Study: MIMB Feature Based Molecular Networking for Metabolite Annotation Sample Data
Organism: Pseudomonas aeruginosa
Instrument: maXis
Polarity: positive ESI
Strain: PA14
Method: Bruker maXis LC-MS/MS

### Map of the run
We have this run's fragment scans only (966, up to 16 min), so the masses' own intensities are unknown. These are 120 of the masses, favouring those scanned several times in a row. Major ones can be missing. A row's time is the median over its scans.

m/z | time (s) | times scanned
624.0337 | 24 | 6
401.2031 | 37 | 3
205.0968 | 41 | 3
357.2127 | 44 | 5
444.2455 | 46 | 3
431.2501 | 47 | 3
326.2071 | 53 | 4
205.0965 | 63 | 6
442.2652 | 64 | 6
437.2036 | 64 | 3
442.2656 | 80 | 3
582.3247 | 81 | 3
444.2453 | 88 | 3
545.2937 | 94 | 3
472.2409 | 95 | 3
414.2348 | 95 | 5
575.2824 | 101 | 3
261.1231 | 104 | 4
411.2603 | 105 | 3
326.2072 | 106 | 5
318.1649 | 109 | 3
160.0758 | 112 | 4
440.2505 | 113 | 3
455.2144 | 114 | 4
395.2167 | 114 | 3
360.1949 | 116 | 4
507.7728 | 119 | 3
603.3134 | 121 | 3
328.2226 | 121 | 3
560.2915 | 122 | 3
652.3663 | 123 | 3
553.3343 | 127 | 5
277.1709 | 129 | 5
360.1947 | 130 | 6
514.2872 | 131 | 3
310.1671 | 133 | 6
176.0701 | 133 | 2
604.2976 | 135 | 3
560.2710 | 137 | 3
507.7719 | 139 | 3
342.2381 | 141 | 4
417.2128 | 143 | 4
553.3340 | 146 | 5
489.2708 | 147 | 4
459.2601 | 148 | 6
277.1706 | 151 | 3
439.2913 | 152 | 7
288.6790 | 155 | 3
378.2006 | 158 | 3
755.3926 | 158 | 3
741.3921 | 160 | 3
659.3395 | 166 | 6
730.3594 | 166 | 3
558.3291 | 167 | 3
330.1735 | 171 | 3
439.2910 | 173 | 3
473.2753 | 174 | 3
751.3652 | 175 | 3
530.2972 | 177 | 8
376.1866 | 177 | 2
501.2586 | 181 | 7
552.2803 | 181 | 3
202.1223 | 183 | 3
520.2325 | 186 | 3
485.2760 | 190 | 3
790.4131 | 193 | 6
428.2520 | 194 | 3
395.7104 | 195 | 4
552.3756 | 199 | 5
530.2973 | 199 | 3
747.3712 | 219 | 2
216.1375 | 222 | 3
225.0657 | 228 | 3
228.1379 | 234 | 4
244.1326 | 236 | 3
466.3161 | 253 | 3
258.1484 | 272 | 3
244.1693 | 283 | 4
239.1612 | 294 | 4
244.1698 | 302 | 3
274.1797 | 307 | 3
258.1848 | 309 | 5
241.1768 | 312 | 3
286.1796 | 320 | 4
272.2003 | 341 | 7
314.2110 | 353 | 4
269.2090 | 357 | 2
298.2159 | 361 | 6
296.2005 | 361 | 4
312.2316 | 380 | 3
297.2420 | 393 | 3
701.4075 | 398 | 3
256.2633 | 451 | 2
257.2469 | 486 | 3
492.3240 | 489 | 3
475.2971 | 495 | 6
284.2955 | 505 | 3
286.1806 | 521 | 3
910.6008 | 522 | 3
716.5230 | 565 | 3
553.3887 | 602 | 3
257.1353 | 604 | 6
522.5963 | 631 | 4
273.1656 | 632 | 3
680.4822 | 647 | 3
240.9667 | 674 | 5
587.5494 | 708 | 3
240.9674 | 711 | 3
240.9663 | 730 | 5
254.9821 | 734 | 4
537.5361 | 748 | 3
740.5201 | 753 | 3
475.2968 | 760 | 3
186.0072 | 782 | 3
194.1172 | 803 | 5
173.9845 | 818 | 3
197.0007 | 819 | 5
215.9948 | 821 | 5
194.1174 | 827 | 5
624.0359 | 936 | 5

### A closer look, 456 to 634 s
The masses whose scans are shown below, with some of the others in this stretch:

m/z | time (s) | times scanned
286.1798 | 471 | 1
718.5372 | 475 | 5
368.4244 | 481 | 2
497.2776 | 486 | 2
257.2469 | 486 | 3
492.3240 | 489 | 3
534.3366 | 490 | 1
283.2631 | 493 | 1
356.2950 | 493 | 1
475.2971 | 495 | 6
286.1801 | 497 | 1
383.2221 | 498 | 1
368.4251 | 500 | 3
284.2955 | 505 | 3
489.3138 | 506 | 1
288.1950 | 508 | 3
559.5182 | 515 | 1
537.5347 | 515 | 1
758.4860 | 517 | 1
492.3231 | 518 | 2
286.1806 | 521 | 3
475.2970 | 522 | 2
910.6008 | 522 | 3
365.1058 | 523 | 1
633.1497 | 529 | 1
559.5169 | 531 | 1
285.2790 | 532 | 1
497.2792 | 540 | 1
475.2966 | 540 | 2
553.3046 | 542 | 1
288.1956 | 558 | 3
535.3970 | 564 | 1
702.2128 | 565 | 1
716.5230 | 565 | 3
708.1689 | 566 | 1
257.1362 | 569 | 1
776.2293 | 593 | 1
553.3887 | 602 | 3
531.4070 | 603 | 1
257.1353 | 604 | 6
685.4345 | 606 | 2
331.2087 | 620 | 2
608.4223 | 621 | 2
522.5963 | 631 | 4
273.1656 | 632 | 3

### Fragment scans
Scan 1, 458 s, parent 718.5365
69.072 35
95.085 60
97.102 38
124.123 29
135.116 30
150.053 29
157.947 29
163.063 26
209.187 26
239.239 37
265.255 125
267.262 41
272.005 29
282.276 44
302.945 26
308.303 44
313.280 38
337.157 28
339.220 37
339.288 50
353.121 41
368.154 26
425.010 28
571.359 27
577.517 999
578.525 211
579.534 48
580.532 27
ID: phosphatidylethanolamine; PE 34:1; C39H76NO8P; [M+H]+. Sum composition; the individual chains are not resolved.
Peak assignments:
579.534 C37H71O4+
578.525 C33H73NO4P+
577.517 C37H69O4+
339.288 C21H39O3+
95.085 C7H11+

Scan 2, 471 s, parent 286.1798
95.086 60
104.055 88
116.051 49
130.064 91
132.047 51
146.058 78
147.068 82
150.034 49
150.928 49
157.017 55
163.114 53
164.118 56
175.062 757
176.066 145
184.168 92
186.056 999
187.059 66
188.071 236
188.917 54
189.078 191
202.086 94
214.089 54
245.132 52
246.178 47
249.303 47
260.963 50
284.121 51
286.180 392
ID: Likely formula C18H23NO2 ([M+H]+, ion C18H24NO2+).
Peak assignments:
286.180 C18H24NO2+ precursor
202.086 C12H12NO2+ (loss of C6H12)
189.078 C11H11NO2+•
188.071 C11H10NO2+ (loss of C7H14)
186.056 C11H8NO2+
175.062 C10H9NO2+•
95.086 C7H11+
Possible structures for C18H23NO2 [M+H]+ (probability):
1-hydroxy-2-(non-1-en-1-yl)quinolin-4-one, CCCCCCCC=Cc1cc(=O)c2ccccc2n1O (21%)
other (79%)

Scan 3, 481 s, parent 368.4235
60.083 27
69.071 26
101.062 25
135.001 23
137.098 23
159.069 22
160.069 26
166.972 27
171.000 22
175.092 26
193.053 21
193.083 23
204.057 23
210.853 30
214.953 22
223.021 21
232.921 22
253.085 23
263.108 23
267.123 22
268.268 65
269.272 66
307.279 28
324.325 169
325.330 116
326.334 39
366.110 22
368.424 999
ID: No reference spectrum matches. No formula scored well. Fragments with one fitting formula: 69.071 C5H9+.

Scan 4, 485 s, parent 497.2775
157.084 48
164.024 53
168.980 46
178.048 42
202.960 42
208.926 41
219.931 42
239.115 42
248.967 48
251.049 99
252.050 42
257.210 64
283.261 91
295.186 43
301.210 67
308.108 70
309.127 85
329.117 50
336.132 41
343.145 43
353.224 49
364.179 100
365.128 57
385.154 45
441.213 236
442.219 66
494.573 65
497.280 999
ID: Ion formula C28H43NaO4P+; adduct and structure open. This ion alone may not settle the call.

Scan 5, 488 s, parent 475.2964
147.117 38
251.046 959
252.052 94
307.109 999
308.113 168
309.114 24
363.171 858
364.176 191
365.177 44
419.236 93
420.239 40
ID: Likely formula C28H43O4P ([M+H]+, ion C28H44O4P+).
Peak assignments:
419.236 C24H36O4P+ (loss of C4H8)
363.171 C20H28O4P+
307.109 C16H20O4P+
251.046 C12H12O4P+

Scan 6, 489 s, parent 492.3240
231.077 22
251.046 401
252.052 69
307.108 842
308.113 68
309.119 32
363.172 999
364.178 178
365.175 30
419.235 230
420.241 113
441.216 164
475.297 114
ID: [M+NH4]+ of C28H43O4P; best candidate, uncertain: bis(2,4-ditert-butylphenyl) hydrogen phosphate, CC(C)(C)c1ccc(OP(=O)(O)Oc2ccc(C(C)(C)C)cc2C(C)(C)C)c(C(C)(C)C)c1.
Peak assignments:
475.297 C28H44O4P+ (loss of NH3)
419.235 C24H36O4P+ (loss of C4H11N)
363.172 C20H28O4P+
307.108 C16H20O4P+
251.046 C12H12O4P+
Possible structures for C28H43O4P [M+NH4]+ (probability):
bis(2,4-ditert-butylphenyl) hydrogen phosphate, CC(C)(C)c1ccc(OP(=O)(O)Oc2ccc(C(C)(C)C)cc2C(C)(C)C)c(C(C)(C)C)c1 (62%)
bis(2,6-ditert-butylphenyl) hydrogen phosphate, CC(C)(C)c1cccc(C(C)(C)C)c1OP(=O)(O)Oc1c(C(C)(C)C)cccc1C(C)(C)C (4%)
bis(3,5-ditert-butylphenyl) hydrogen phosphate, CC(C)(C)c1cc(OP(=O)(O)Oc2cc(C(C)(C)C)cc(C(C)(C)C)c2)cc(C(C)(C)C)c1 (3%)
other (31%)

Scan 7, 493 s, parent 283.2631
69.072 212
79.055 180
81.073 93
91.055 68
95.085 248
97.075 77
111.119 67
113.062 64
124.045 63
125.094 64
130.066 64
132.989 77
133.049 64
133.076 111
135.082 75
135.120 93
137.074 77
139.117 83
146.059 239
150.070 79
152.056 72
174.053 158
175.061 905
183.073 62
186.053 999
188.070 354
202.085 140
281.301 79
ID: Best ion formula, uncertain: C18H35O2+. Much of the strong signal is not assigned to this ion.

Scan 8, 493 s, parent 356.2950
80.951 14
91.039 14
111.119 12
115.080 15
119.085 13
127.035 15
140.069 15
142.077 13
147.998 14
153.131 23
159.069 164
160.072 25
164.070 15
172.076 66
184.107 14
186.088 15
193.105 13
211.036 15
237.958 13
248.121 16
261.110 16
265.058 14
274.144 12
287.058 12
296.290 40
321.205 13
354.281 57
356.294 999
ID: Best ion formula, uncertain: C24H38NO+.

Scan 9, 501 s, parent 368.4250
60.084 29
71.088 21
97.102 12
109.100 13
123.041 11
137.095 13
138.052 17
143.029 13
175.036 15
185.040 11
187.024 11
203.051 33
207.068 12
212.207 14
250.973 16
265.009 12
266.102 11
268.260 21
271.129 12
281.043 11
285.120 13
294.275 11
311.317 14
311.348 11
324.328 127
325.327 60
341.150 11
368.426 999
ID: Best ion formula, uncertain: C25H54N+. The call may need more than this one scan.

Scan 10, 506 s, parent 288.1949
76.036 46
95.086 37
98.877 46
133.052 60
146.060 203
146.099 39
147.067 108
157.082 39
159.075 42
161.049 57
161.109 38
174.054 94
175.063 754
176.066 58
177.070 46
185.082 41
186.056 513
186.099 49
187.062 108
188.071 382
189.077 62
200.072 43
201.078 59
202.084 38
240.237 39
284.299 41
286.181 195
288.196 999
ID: Ion formula C18H26NO2+; adduct and structure open.
Peak assignments:
288.196 C18H26NO2+ precursor
188.071 C11H10NO2+
175.063 C10H9NO2+•
174.054 C10H8NO2+
147.067 C9H9NO+•
146.060 C9H8NO+
95.086 C7H11+

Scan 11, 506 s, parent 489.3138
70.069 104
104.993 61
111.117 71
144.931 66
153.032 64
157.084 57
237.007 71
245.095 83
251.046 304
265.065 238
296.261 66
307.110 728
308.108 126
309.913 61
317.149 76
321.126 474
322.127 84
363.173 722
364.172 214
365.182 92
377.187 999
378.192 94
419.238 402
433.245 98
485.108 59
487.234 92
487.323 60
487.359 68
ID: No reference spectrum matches. Candidate ion formulas, none certain: C28H45N2O3S+, score 0.21. Fragments with one fitting formula: 111.117 C8H15+.

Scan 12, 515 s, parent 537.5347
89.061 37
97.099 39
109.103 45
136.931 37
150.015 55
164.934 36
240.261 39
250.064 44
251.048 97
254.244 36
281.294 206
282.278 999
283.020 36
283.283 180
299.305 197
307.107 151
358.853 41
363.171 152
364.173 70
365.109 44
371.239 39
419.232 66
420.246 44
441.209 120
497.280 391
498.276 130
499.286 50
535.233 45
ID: Likely formula C34H68N2O2 ([M+H]+, ion C34H69N2O2+).
Peak assignments:
299.305 C18H39N2O+
282.278 C18H36NO+
281.294 C18H37N2+
Possible structures for C34H68N2O2 [M+H]+ (probability):
N-[2-(hexadecanoylamino)ethyl]hexadecanamide, CCCCCCCCCCCCCCCC(=O)NCCNC(=O)CCCCCCCCCCCCCCC (31%)
2-hexyl-N-[2-(2-hexyldecanoylamino)ethyl]decanamide, CCCCCCCCC(CCCCCC)C(=O)NCCNC(=O)C(CCCCCC)CCCCCCCC (5%)
other (64%)

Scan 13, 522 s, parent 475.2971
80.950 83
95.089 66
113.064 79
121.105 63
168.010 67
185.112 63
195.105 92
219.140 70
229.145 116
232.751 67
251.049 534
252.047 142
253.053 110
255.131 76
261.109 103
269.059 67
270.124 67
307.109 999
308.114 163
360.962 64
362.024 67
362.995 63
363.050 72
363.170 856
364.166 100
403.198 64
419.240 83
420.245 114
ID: Likely formula C28H43O4P ([M+H]+, ion C28H44O4P+). This scan alone may not settle the call.
Peak assignments:
363.170 C20H28O4P+
307.109 C16H20O4P+
Possible structures for C28H43O4P [M+H]+ (probability):
CC(C)(C)CC(C)(C)c1ccc(OP(=O)(O)Oc2ccc(C(C)(C)CC(C)(C)C)cc2)cc1 (22%)
bis(2,4-ditert-butylphenyl) hydrogen phosphate, CC(C)(C)c1ccc(OP(=O)(O)Oc2ccc(C(C)(C)C)cc2C(C)(C)C)c(C(C)(C)C)c1 (5%)
bis(4-tert-butylphenyl) 2-ethylhexyl phosphate, CCCCC(CC)COP(=O)(Oc1ccc(C(C)(C)C)cc1)Oc1ccc(C(C)(C)C)cc1 (3%)
other (70%)

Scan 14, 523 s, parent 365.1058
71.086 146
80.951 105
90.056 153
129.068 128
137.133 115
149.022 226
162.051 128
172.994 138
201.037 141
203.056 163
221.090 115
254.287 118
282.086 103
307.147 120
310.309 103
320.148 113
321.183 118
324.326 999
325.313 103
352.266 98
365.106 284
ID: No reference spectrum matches. No formula scored well. Fragments with one fitting formula: 137.133 C10H17+, 71.086 C5H11+.

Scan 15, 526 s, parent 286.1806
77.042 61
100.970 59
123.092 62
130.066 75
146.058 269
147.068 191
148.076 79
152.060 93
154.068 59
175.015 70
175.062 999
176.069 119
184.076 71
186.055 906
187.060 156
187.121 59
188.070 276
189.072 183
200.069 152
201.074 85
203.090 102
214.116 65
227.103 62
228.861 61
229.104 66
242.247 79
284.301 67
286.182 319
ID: Likely formula C18H23NO2 ([M+H]+, ion C18H24NO2+). This scan alone may not settle the call.
Peak assignments:
286.182 C18H24NO2+ precursor
200.069 C12H10NO2+ (loss of C6H14)
188.070 C11H10NO2+ (loss of C7H14)
186.055 C11H8NO2+
184.076 C12H10NO+
175.062 C10H9NO2+•
148.076 C9H10NO+
147.068 C9H9NO+•
Possible structures for C18H23NO2 [M+H]+ (probability):
1-hydroxy-2-(non-1-en-1-yl)quinolin-4-one, CCCCCCCC=Cc1cc(=O)c2ccccc2n1O (18%)
CCCCCCCC=Cc1[nH]c2ccccc2c(=O)c1O (in silico) (7%)
other (75%)

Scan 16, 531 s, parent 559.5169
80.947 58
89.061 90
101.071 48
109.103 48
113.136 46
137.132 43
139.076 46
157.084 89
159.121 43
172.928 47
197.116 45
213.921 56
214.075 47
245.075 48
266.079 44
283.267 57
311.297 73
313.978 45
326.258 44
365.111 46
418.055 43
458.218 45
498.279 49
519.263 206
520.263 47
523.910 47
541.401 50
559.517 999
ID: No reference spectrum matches. No formula scored well. Fragments with one fitting formula: 139.076 C8H11O2+, 137.132 C10H17+, 101.071 C4H9N2O+.

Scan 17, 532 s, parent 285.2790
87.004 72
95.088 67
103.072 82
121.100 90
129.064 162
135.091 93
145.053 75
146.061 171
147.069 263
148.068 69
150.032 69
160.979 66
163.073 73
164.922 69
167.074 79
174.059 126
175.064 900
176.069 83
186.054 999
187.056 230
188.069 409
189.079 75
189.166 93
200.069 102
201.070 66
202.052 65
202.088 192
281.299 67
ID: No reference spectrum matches. No formula scored well.

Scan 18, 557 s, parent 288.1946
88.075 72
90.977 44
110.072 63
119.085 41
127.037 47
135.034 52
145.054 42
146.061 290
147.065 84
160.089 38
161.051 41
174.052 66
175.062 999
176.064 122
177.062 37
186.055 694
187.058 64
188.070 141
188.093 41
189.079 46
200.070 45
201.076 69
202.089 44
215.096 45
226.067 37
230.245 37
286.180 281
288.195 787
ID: Best ion formula, uncertain: C18H26NO2+. This scan alone may not settle the call.

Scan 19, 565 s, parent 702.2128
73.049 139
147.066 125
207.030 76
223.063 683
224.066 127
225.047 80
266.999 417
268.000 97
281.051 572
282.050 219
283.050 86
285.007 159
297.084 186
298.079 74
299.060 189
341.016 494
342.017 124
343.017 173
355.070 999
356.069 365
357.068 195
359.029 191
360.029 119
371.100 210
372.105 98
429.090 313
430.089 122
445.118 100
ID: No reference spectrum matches. No formula scored well.

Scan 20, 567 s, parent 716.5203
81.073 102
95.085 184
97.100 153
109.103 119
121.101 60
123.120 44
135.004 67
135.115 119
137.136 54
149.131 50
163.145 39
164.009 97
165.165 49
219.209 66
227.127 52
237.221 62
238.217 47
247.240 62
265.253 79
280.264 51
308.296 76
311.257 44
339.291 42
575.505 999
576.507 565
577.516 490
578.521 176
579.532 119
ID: phosphatidylethanolamine; PE 34:2; C39H74NO8P; [M+H]+.
Peak assignments:
579.532 C37H71O4+
577.516 C37H69O4+
575.505 C37H67O4+
311.257 C19H35O3+
308.296 C20H38NO+
280.264 C18H34NO+
265.253 C18H33O+
247.240 C18H31+
238.217 C15H28NO+
237.221 C16H29O+
227.127 C12H19O4+
219.209 C16H27+
121.101 C9H13+
97.100 C7H13+
95.085 C7H11+

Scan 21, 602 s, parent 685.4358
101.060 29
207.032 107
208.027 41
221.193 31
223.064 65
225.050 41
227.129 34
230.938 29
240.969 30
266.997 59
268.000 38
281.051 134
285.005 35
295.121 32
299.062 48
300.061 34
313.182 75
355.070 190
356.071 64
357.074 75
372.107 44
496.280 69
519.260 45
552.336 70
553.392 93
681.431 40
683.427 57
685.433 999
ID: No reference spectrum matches. No formula scored well. Losses from the precursor: C5H8O4 to 553.392. Fragments with one fitting formula: 101.060 C5H9O2+.

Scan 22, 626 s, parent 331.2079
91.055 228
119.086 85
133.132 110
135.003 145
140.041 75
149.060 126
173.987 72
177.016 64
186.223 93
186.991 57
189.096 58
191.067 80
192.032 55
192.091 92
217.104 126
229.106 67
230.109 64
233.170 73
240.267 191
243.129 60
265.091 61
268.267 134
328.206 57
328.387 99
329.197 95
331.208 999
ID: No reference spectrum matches. No formula scored well. Fragments with one fitting formula: 119.086 C9H11+, 91.055 C7H7+. Possible markers: 91.055 (benzyl or tropylium).

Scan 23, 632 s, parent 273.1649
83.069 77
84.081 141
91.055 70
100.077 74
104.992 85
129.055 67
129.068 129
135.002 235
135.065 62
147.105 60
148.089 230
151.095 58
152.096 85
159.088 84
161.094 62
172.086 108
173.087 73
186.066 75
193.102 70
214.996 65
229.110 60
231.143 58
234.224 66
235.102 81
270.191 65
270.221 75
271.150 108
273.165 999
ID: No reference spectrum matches. No formula scored well. Fragments with one fitting formula: 91.055 C7H7+, 84.081 C5H10N+. Possible markers: 91.055 (benzyl or tropylium), 84.081 (lysine or pipecolate immonium).

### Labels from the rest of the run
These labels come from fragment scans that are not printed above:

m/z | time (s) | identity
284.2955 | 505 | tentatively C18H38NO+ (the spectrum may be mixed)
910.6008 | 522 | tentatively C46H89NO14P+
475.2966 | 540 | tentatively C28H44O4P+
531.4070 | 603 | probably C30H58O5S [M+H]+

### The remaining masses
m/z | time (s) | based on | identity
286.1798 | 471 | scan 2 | probably C18H23NO2 [M+H]+
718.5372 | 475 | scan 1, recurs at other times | PE 34:1, C39H76NO8P [M+H]+ (perhaps background, or a peak's tail)
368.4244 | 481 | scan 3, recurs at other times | unknown (perhaps background, or a peak's tail)
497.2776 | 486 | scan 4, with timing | probably [M+Na]+ of the molecule that gives 492.3240 (C28H43O4P), usually a lab contaminant
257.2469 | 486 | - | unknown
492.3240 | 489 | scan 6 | tentatively bis(2,4-ditert-butylphenyl) hydrogen phosphate, C28H43O4P [M+NH4]+, usually a lab contaminant
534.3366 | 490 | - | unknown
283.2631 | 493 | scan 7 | tentatively C18H35O2+ (the spectrum may be mixed)
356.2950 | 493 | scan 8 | tentatively C24H38NO+
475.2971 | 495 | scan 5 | probably C28H43O4P [M+H]+
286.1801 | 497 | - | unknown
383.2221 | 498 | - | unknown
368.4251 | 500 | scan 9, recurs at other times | tentatively C25H54N+ (perhaps background, or a peak's tail)
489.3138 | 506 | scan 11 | unknown
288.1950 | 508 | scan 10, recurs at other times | C18H26NO2+ (perhaps background, or a peak's tail)
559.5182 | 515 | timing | probably [M+Na]+ of the molecule that gives 537.5347 (C34H68N2O2)
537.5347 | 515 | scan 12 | probably C34H68N2O2 [M+H]+
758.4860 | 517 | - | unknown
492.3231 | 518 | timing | probably [M+NH4]+ of the molecule that gives 475.2970 (C28H43O4P)
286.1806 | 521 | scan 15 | probably C18H23NO2 [M+H]+
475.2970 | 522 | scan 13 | probably C28H43O4P [M+H]+
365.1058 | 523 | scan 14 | unknown
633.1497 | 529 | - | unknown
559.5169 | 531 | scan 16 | unknown
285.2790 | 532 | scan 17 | unknown
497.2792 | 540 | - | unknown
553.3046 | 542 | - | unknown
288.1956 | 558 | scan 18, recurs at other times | tentatively C18H26NO2+ (perhaps background, or a peak's tail)
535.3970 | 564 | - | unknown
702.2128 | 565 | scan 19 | unknown
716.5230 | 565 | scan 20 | PE 34:2, C39H74NO8P [M+H]+
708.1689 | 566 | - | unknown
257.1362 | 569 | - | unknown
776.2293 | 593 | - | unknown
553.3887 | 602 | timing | probably [M+Na]+ of the molecule that gives 531.4070 (C30H58O5S)
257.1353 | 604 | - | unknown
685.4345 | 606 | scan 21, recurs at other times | unknown (perhaps background, or a peak's tail)
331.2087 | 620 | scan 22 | unknown
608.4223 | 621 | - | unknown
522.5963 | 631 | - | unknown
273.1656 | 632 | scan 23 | unknown

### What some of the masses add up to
- At 489 s, 2 masses probably come from one molecule, tentatively bis(2,4-ditert-butylphenyl) hydrogen phosphate (C28H43O4P), usually a lab contaminant: 492.3240 [M+NH4]+ and 497.2776 [M+Na]+.
- At 515 s, 2 masses probably come from one molecule, C34H68N2O2: 537.5347 [M+H]+ and 559.5182 [M+Na]+.
- At 522 s, 2 masses probably come from one molecule, C28H43O4P: 475.2970 [M+H]+ and 492.3231 [M+NH4]+.
- At 603 s, 2 masses probably come from one molecule, C30H58O5S: 531.4070 [M+H]+ and 553.3887 [M+Na]+.